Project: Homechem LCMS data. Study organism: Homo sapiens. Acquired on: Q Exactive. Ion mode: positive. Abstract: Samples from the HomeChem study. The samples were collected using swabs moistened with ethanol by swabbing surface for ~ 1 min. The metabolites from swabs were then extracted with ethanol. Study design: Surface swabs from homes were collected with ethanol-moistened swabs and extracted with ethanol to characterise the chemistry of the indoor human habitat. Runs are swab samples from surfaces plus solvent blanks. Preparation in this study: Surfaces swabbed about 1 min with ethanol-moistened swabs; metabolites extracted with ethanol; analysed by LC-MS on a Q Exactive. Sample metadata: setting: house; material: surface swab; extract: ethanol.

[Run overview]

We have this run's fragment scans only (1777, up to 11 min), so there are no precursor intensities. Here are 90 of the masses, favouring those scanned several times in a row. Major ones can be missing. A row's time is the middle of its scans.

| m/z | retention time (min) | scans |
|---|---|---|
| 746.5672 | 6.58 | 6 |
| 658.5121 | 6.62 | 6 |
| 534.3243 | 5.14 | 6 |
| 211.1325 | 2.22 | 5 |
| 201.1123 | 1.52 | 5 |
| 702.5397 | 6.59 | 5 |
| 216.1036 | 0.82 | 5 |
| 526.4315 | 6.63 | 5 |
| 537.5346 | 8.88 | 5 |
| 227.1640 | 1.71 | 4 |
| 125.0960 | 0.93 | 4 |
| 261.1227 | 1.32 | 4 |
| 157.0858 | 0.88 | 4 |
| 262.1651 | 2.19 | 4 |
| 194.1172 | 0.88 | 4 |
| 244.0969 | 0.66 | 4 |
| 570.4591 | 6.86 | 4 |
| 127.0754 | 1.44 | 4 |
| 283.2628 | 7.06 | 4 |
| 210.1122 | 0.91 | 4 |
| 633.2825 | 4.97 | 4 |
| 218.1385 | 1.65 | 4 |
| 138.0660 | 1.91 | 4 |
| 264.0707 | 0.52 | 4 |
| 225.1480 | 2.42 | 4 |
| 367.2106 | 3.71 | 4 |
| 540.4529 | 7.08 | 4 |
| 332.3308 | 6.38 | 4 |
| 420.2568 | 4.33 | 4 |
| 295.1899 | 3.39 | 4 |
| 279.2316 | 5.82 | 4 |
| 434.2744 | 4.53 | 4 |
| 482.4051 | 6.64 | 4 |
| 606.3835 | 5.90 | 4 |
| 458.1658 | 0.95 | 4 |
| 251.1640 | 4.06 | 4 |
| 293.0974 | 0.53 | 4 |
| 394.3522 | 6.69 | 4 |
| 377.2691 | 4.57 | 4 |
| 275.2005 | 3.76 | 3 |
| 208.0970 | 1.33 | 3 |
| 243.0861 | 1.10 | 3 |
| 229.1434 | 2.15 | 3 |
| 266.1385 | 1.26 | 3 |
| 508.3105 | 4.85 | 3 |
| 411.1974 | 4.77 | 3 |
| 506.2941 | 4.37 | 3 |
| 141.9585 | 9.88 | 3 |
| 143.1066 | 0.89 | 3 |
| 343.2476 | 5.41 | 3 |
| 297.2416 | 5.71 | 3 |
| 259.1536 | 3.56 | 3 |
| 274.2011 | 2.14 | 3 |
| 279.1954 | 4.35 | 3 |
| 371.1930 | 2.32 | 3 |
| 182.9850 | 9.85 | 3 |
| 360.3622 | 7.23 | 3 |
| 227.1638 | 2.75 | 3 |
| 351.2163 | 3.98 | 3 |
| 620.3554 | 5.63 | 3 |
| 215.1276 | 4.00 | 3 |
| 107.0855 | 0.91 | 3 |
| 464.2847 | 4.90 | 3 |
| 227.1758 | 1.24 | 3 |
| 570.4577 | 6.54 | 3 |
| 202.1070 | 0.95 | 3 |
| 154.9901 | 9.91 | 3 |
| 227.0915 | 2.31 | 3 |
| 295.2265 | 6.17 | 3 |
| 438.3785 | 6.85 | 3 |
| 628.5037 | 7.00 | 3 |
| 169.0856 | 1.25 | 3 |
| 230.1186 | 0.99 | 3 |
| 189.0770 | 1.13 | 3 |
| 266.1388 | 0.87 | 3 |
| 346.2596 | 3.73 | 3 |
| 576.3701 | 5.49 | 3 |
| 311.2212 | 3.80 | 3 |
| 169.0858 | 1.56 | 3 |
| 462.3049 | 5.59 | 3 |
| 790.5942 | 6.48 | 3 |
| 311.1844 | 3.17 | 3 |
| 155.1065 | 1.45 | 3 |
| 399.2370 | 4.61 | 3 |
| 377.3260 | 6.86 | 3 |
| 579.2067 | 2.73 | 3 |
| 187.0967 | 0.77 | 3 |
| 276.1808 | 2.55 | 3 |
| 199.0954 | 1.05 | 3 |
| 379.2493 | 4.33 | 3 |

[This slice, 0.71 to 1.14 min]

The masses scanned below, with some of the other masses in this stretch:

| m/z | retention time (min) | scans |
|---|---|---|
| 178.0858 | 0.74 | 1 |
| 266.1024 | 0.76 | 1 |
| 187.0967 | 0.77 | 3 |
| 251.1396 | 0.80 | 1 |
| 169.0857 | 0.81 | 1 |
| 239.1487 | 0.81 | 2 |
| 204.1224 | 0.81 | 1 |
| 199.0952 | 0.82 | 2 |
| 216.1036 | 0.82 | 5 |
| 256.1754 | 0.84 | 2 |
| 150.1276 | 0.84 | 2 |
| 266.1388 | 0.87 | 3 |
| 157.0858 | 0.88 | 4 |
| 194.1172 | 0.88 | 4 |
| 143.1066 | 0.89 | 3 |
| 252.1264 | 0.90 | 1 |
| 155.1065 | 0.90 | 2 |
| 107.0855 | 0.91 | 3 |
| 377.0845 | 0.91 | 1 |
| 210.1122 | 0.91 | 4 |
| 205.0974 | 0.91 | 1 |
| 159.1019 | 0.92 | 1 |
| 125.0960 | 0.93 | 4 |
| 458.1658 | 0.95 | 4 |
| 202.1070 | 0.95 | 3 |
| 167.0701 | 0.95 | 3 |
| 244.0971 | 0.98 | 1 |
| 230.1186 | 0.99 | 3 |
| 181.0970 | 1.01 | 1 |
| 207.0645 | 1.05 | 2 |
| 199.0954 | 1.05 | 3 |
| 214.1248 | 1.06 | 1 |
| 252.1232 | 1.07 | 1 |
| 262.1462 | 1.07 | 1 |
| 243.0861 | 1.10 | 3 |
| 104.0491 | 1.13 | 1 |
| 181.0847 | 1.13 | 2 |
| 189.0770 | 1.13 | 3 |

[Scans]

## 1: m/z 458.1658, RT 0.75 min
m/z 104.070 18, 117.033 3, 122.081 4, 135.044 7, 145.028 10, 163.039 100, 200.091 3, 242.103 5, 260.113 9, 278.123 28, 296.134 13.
Ion C20H28NO11+, likely [M+H]+ of C20H27NO11; structure open. Confidence 0.99.
Peak formulas, by exact mass:
- 296.134: C11H22NO8+
- 278.123: C11H20NO7+
- 260.113: C11H18NO6+
- 242.103: C11H16NO5+
- 163.039: C9H7O3+
- 145.028: C9H5O2+
- 135.044: C8H7O2+
- 122.081: C4H12NO3+
- 104.070: C4H10NO2+

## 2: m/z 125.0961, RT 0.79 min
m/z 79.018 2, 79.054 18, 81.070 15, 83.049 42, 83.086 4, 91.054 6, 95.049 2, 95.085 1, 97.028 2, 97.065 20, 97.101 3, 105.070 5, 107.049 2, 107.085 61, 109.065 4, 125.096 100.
Composition C8H13O+; not identified further. Confidence 1.00. Class: Organooxygen compounds.
Peak formulas, by exact mass:
- 109.065: C7H9O+ loss of CH4
- 107.085: C8H11+ loss of H2O
- 97.101: C7H13+ loss of CO
- 97.065: C6H9O+ loss of C2H4
- 91.054: C7H7+
- 83.086: C6H11+ loss of C2H2O
- 83.049: C5H7O+ loss of C3H6
- 81.070: C6H9+ loss of C2H4O
- 79.054: C6H7+ loss of C2H6O

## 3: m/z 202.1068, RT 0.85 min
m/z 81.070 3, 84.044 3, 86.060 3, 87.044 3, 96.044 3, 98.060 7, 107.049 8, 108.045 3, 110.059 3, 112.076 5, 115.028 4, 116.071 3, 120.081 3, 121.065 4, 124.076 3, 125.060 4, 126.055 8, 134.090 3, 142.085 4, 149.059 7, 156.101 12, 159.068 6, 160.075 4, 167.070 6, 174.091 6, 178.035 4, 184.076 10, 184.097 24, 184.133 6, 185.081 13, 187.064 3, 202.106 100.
Precursor ion composition C9H16NO4+; no structure assigned.
Peak formulas, by exact mass:
- 202.106: C9H16NO4+ precursor
- 185.081: C9H13O4+ loss of NH3
- 184.097: C9H14NO3+ loss of H2O
- 167.070: C9H11O3+ loss of H2O + NH3
- 156.101: C8H14NO2+ loss of CH2O2
- 149.059: C9H9O2+ loss of 2 H2O + NH3
- 142.085: C7H12NO2+ loss of C2H4O2
- 126.055: C6H8NO2+ loss of C3H8O2
- 125.060: C7H9O2+ loss of C2H7NO2
- 124.076: C7H10NO+ loss of C2H6O3
- 121.065: C8H9O+
- 120.081: C8H10N+
- 116.071: C5H10NO2+ loss of C4H6O2
- 112.076: C6H10NO+ loss of C3H6O3
- 110.059: C6H8NO+ loss of C3H8O3
- 108.045: C6H6NO+
- 107.049: C7H7O+
- 98.060: C5H8NO+
- 96.044: C5H6NO+
- 87.044: C4H7O2+
- 86.060: C4H8NO+
- 84.044: C4H6NO+
- 81.070: C6H9+

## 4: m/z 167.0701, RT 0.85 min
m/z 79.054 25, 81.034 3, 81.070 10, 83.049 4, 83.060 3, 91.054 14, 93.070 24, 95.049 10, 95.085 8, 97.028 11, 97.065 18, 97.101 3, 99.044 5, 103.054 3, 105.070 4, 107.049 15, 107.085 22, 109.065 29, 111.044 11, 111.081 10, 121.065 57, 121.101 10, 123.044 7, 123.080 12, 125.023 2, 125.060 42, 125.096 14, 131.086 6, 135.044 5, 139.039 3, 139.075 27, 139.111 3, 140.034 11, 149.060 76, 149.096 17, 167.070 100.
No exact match. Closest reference: 3,4-dihydroxyphenylglycol, OCC(O)c1ccc(O)c(O)c1 ([M+H-H2O]+ 153.0546), shifted by +14.0157 (+CH2). That gives C9H11O3+. The link is tentative.
Peak formulas, by exact mass:
- 167.070: C9H11O3+ precursor
- 149.060: C9H9O2+ loss of H2O
- 139.075: C8H11O2+ loss of CO
- 139.039: C7H7O3+ loss of C2H4
- 135.044: C8H7O2+ loss of CH4O
- 125.060: C7H9O2+ loss of C2H2O
- 123.044: C7H7O2+ loss of C2H4O
- 121.065: C8H9O+ loss of CH2O2
- 111.081: C7H11O+ loss of C2O2
- 111.044: C6H7O2+ loss of C3H4O
- 109.065: C7H9O+ loss of C2H2O2
- 107.049: C7H7O+ loss of C2H4O2
- 97.065: C6H9O+ loss of C3H2O2
- 95.085: C7H11+ loss of C2O3
- 95.049: C6H7O+ loss of C3H4O2
- 93.070: C7H9+ loss of C2H2O3
- 83.049: C5H7O+ loss of C4H4O2
- 81.070: C6H9+ loss of C3H2O3
- 79.054: C6H7+ loss of C3H4O3

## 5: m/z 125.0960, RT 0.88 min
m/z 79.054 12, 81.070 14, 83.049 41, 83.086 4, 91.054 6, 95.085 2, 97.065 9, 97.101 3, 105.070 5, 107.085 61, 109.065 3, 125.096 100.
Composition C8H13O+; not identified further. Confidence 1.00. Class: Organooxygen compounds.
Peak formulas, by exact mass:
- 109.065: C7H9O+ loss of CH4
- 107.085: C8H11+ loss of H2O
- 97.101: C7H13+ loss of CO
- 97.065: C6H9O+ loss of C2H4
- 91.054: C7H7+
- 83.086: C6H11+ loss of C2H2O
- 83.049: C5H7O+ loss of C3H6
- 81.070: C6H9+ loss of C2H4O
- 79.054: C6H7+ loss of C2H6O

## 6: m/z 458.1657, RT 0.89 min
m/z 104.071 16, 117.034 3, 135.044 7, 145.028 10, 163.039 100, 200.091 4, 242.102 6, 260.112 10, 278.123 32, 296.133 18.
Composition C20H28NO11+; not identified further. Confidence 1.00.
Peak formulas, by exact mass:
- 296.133: C11H22NO8+
- 278.123: C11H20NO7+
- 260.112: C11H18NO6+
- 242.102: C11H16NO5+
- 163.039: C9H7O3+
- 145.028: C9H5O2+
- 135.044: C8H7O2+
- 104.071: C4H10NO2+

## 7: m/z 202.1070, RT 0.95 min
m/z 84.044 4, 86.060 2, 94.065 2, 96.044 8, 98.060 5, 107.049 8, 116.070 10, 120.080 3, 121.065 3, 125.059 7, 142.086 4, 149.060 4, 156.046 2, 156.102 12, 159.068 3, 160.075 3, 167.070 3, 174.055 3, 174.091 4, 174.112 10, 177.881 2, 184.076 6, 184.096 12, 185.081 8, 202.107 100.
Precursor ion composition C9H16NO4+; no structure assigned.
Peak formulas, by exact mass:
- 202.107: C9H16NO4+ precursor
- 185.081: C9H13O4+ loss of NH3
- 184.096: C9H14NO3+ loss of H2O
- 174.112: C8H16NO3+ loss of CO
- 167.070: C9H11O3+ loss of H2O + NH3
- 156.102: C8H14NO2+ loss of CH2O2
- 149.060: C9H9O2+ loss of 2 H2O + NH3
- 142.086: C7H12NO2+ loss of C2H4O2
- 125.059: C7H9O2+ loss of C2H7NO2
- 121.065: C8H9O+
- 120.080: C8H10N+
- 116.070: C5H10NO2+ loss of C4H6O2
- 107.049: C7H7O+
- 98.060: C5H8NO+
- 96.044: C5H6NO+
- 94.065: C6H8N+
- 86.060: C4H8NO+
- 84.044: C4H6NO+

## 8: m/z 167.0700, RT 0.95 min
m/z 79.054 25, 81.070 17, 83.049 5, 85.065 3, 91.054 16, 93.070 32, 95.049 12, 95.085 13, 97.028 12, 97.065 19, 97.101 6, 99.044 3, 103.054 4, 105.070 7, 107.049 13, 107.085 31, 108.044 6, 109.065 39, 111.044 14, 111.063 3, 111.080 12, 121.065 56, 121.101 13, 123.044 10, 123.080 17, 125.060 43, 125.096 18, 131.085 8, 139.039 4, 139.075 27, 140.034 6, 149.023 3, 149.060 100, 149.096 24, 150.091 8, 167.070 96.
Composition C9H11O3+; not identified further. Confidence 1.00.
Peak formulas, by exact mass:
- 167.070: C9H11O3+ precursor
- 149.060: C9H9O2+ loss of H2O
- 139.075: C8H11O2+ loss of CO
- 139.039: C7H7O3+ loss of C2H4
- 125.060: C7H9O2+ loss of C2H2O
- 123.080: C8H11O+ loss of CO2
- 123.044: C7H7O2+ loss of C2H4O
- 121.065: C8H9O+ loss of CH2O2
- 111.080: C7H11O+ loss of C2O2
- 111.044: C6H7O2+ loss of C3H4O
- 109.065: C7H9O+ loss of C2H2O2
- 107.049: C7H7O+ loss of C2H4O2
- 105.070: C8H9+ loss of CH2O3
- 97.065: C6H9O+ loss of C3H2O2
- 97.028: C5H5O2+ loss of C4H6O
- 95.085: C7H11+ loss of C2O3
- 95.049: C6H7O+ loss of C3H4O2
- 93.070: C7H9+ loss of C2H2O3
- 91.054: C7H7+ loss of C2H4O3
- 83.049: C5H7O+ loss of C4H4O2
- 81.070: C6H9+ loss of C3H2O3
- 79.054: C6H7+ loss of C3H4O3

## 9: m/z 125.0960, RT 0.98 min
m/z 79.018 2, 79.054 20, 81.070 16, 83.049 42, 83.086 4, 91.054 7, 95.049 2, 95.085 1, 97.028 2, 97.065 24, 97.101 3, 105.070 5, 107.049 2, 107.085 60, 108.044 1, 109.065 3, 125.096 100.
Composition C8H13O+; not identified further. Confidence 1.00.
Peak formulas, by exact mass:
- 109.065: C7H9O+ loss of CH4
- 107.085: C8H11+ loss of H2O
- 97.101: C7H13+ loss of CO
- 97.065: C6H9O+ loss of C2H4
- 91.054: C7H7+
- 83.086: C6H11+ loss of C2H2O
- 83.049: C5H7O+ loss of C3H6
- 81.070: C6H9+ loss of C2H4O
- 79.054: C6H7+ loss of C2H6O

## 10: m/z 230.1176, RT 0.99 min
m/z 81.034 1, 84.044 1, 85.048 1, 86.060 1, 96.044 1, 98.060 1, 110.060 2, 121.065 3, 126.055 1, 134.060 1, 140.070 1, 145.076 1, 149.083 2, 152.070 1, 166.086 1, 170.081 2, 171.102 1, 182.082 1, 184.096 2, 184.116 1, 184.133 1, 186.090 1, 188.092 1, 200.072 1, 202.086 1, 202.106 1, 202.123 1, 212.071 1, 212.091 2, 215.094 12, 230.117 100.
Composition C14H16NO2+; not identified further. Confidence 0.98.
Peak formulas, by exact mass:
- 230.117: C14H16NO2+ precursor
- 215.094: C13H13NO2+•
- 202.123: C13H16NO+ loss of CO
- 202.086: C12H12NO2+ loss of C2H4
- 186.090: C12H12NO+ loss of C2H4O
- 166.086: C9H12NO2+ loss of C5H4
- 152.070: C8H10NO2+ loss of C6H6
- 149.083: C9H11NO+•
- 140.070: C7H10NO2+ loss of C7H6
- 134.060: C8H8NO+ loss of C6H8O
- 126.055: C6H8NO2+
- 121.065: C8H9O+
- 110.060: C6H8NO+
- 98.060: C5H8NO+
- 96.044: C5H6NO+
- 86.060: C4H8NO+
- 84.044: C4H6NO+
- 81.034: C5H5O+
Chance of each structure for C14H17NO3 [M+H-H2O]+:
- 0.10 2-(furan-2-ylmethylamino)-1-(4-methoxyphenyl)ethanol, COc1ccc(C(O)CNCc2ccco2)cc1
- 0.90 other

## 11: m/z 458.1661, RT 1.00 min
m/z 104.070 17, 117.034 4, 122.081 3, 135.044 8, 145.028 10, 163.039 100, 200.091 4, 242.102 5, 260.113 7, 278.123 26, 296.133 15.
Ion C20H28NO11+, likely [M+H]+ of C20H27NO11; structure open. Confidence 0.99.
Peak formulas, by exact mass:
- 296.133: C11H22NO8+
- 278.123: C11H20NO7+
- 260.113: C11H18NO6+
- 242.102: C11H16NO5+
- 163.039: C9H7O3+
- 145.028: C9H5O2+
- 135.044: C8H7O2+
- 104.070: C4H10NO2+

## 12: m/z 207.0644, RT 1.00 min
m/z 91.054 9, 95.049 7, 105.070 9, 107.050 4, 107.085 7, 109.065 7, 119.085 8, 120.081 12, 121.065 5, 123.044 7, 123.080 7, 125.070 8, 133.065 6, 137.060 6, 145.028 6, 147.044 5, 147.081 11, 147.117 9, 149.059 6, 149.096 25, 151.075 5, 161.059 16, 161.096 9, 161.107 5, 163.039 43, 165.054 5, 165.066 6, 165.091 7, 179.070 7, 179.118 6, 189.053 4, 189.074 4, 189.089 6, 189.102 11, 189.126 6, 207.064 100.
Neutral losses: CO to 179.070, CH2O2 to 161.059, C2H2O3 to 133.065, C3H2O3 to 121.065. Fragments with one fitting formula: 123.080 C8H11O+, 123.044 C7H7O2+, 121.065 C8H9O+, 119.085 C9H11+, 109.065 C7H9O+, 107.050 C7H7O+, 105.070 C8H9+, 95.049 C6H7O+, 91.054 C7H7+. Often a marker: 91.054 (benzyl or tropylium); isomers are possible. Formula: undetermined. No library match.

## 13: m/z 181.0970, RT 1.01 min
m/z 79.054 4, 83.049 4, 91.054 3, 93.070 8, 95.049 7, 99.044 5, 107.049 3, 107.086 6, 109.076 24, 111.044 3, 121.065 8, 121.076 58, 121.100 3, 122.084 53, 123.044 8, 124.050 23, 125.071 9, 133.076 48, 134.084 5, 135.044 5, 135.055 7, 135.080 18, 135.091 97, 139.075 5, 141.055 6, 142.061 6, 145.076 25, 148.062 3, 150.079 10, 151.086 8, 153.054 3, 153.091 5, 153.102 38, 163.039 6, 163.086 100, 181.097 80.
Composition C9H13N2O2+; not identified further. Confidence 0.99.
Peak formulas, by exact mass:
- 181.097: C9H13N2O2+ precursor
- 163.086: C9H11N2O+ loss of H2O
- 153.102: C8H13N2O+ loss of CO
- 151.086: C8H11N2O+ loss of CH2O
- 150.079: C8H10N2O+•
- 145.076: C9H9N2+ loss of 2 H2O
- 139.075: C8H11O2+ loss of CH2N2
- 135.055: C7H7N2O+ loss of C2H6O
- 135.044: C8H7O2+ loss of CH6N2
- 133.076: C8H9N2+ loss of CH4O2
- 125.071: C6H9N2O+ loss of C3H4O
- 123.044: C7H7O2+ loss of C2H6N2
- 122.084: C7H10N2+•
- 121.076: C7H9N2+ loss of C2H4O2
- 121.065: C8H9O+ loss of CH4N2O
- 109.076: C6H9N2+ loss of C3H4O2
- 107.086: C8H11+ loss of CH2N2O2
- 99.044: C5H7O2+ loss of C4H6N2
- 95.049: C6H7O+ loss of C3H6N2O
- 93.070: C7H9+ loss of C2H4N2O2
- 79.054: C6H7+

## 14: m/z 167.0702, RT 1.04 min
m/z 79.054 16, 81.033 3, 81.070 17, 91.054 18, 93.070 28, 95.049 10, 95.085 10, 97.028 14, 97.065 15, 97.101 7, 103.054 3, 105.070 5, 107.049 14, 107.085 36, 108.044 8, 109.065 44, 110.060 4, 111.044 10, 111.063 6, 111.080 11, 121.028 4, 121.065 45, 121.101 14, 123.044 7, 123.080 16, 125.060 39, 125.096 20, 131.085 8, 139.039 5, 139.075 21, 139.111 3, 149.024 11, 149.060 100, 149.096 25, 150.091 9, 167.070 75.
Ion C9H11O3+, likely [M+H]+ of C9H10O3; structure open. Confidence 0.81.
Peak formulas, by exact mass:
- 167.070: C9H11O3+ precursor
- 149.060: C9H9O2+ loss of H2O
- 139.075: C8H11O2+ loss of CO
- 139.039: C7H7O3+ loss of C2H4
- 125.060: C7H9O2+ loss of C2H2O
- 123.080: C8H11O+ loss of CO2
- 123.044: C7H7O2+ loss of C2H4O
- 121.065: C8H9O+ loss of CH2O2
- 111.080: C7H11O+ loss of C2O2
- 111.044: C6H7O2+ loss of C3H4O
- 109.065: C7H9O+ loss of C2H2O2
- 107.049: C7H7O+ loss of C2H4O2
- 105.070: C8H9+ loss of CH2O3
- 97.065: C6H9O+ loss of C3H2O2
- 97.028: C5H5O2+ loss of C4H6O
- 95.085: C7H11+ loss of C2O3
- 95.049: C6H7O+ loss of C3H4O2
- 93.070: C7H9+ loss of C2H2O3
- 91.054: C7H7+ loss of C2H4O3
- 81.070: C6H9+ loss of C3H2O3
- 79.054: C6H7+ loss of C3H4O3

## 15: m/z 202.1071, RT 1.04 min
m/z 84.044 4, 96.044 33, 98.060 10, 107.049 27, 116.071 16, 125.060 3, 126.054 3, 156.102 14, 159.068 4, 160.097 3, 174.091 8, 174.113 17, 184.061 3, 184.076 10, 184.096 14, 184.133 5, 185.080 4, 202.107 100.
Precursor ion composition C9H16NO4+; no structure assigned.
Peak formulas, by exact mass:
- 202.107: C9H16NO4+ precursor
- 184.096: C9H14NO3+ loss of H2O
- 174.113: C8H16NO3+ loss of CO
- 160.097: C7H14NO3+ loss of C2H2O
- 156.102: C8H14NO2+ loss of CH2O2
- 126.054: C6H8NO2+ loss of C3H8O2
- 125.060: C7H9O2+ loss of C2H7NO2
- 116.071: C5H10NO2+ loss of C4H6O2
- 107.049: C7H7O+
- 98.060: C5H8NO+
- 96.044: C5H6NO+
- 84.044: C4H6NO+

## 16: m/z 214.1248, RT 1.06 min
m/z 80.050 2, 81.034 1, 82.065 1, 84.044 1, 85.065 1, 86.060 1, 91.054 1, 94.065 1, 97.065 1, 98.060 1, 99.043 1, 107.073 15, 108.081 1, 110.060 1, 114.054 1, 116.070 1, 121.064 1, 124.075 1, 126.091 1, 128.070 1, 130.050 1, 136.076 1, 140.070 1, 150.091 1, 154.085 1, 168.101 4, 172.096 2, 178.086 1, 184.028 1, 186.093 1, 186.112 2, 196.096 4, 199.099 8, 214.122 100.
Fragments with one fitting formula: 136.076 C8H10NO+, 124.075 C7H10NO+, 110.060 C6H8NO+, 84.044 C4H6NO+, 81.034 C5H5O+, 80.050 C5H6N+. Formula: undetermined. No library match.

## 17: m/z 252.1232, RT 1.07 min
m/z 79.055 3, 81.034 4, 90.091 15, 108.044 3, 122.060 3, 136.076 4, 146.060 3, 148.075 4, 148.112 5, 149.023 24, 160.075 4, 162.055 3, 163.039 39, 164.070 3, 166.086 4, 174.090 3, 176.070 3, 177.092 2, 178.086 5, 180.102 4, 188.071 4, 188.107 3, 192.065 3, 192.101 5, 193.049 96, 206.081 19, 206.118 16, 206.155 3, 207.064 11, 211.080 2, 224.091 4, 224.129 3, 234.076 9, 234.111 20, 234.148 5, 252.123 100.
Composition C13H18NO4+; not identified further. Confidence 0.99.
Peak formulas, by exact mass:
- 252.123: C13H18NO4+ precursor
- 234.111: C13H16NO3+ loss of H2O
- 207.064: C11H11O4+ loss of C2H7N
- 206.118: C12H16NO2+ loss of CH2O2
- 206.081: C11H12NO3+ loss of C2H6O
- 193.049: C10H9O4+ loss of C3H9N
- 192.101: C11H14NO2+ loss of C2H4O2
- 188.071: C11H10NO2+
- 178.086: C10H12NO2+ loss of C3H6O2
- 163.039: C9H7O3+ loss of C4H11NO
- 160.075: C10H10NO+ loss of C3H8O3
- 149.023: C8H5O3+
- 148.112: C10H14N+
- 136.076: C8H10NO+
- 90.091: C4H12NO+

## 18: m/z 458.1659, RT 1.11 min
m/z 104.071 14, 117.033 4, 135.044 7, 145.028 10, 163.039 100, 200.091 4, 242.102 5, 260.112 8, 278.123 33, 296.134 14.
Ion C20H28NO11+, likely [M+H]+ of C20H27NO11; structure open. Confidence 0.99.
Peak formulas, by exact mass:
- 296.134: C11H22NO8+
- 278.123: C11H20NO7+
- 260.112: C11H18NO6+
- 242.102: C11H16NO5+
- 163.039: C9H7O3+
- 145.028: C9H5O2+
- 135.044: C8H7O2+
- 104.071: C4H10NO2+

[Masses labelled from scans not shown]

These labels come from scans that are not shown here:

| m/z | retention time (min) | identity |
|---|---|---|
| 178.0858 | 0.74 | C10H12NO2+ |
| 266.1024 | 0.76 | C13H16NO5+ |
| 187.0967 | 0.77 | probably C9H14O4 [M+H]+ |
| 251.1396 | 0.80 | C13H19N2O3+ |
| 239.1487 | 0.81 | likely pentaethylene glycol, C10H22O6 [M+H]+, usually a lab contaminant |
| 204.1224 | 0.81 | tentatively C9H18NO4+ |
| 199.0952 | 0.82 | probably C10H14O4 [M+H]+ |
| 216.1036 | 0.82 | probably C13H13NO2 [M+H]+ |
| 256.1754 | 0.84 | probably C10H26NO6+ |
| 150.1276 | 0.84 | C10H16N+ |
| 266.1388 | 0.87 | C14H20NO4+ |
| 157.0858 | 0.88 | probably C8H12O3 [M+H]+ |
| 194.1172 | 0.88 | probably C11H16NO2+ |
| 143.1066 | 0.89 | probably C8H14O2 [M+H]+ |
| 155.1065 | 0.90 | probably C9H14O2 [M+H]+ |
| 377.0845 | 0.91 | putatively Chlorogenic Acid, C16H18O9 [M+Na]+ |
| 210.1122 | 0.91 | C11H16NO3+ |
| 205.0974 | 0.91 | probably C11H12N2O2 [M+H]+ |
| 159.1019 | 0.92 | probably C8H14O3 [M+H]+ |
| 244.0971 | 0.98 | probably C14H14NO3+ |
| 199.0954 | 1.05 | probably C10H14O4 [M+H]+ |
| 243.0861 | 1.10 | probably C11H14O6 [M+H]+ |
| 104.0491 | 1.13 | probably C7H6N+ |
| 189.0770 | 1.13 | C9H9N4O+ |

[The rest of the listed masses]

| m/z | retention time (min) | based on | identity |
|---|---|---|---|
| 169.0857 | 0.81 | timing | probably [M+H-H2O]+ of the molecule that gives 187.0967 (C9H14O4) |
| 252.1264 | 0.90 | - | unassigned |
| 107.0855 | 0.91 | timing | probably [M+H-2H2O]+ of the molecule that gives 143.1066 (C8H14O2) |
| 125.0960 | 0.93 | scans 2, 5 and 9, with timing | probably [M+H-H2O]+ of the molecule that gives 143.1066 (C8H14O2) |
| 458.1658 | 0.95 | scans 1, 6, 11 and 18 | probably C20H27NO11 [M+H]+ |
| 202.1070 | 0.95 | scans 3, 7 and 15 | C9H16NO4+ |
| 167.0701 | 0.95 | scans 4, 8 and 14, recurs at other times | probably C9H10O3 [M+H]+ (perhaps background, or a peak's tail) |
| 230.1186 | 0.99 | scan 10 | C14H16NO2+ |
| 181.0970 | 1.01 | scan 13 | C9H13N2O2+ |
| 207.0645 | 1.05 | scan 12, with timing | probably [M+H-2H2O]+ of the molecule that gives 243.0861 (C11H14O6) |
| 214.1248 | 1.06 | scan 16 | unassigned |
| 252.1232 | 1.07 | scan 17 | C13H18NO4+ |
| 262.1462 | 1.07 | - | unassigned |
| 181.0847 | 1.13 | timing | probably [M+H-H2O]+ of the molecule that gives 199.0954 (C10H14O4) |

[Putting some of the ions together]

- At 0.77 min, 2 masses probably come from one molecule, C9H14O4: 187.0967 [M+H]+ and 169.0857 [M+H-H2O]+.
- At 0.89 min, 3 masses probably come from one molecule, C8H14O2: 143.1066 [M+H]+, 125.0960 [M+H-H2O]+ and 107.0855 [M+H-2H2O]+.
- At 1.05 min, 2 masses probably come from one molecule, C10H14O4: 199.0954 [M+H]+ and 181.0847 [M+H-H2O]+.
- At 1.10 min, 2 masses probably come from one molecule, C11H14O6: 243.0861 [M+H]+ and 207.0645 [M+H-2H2O]+.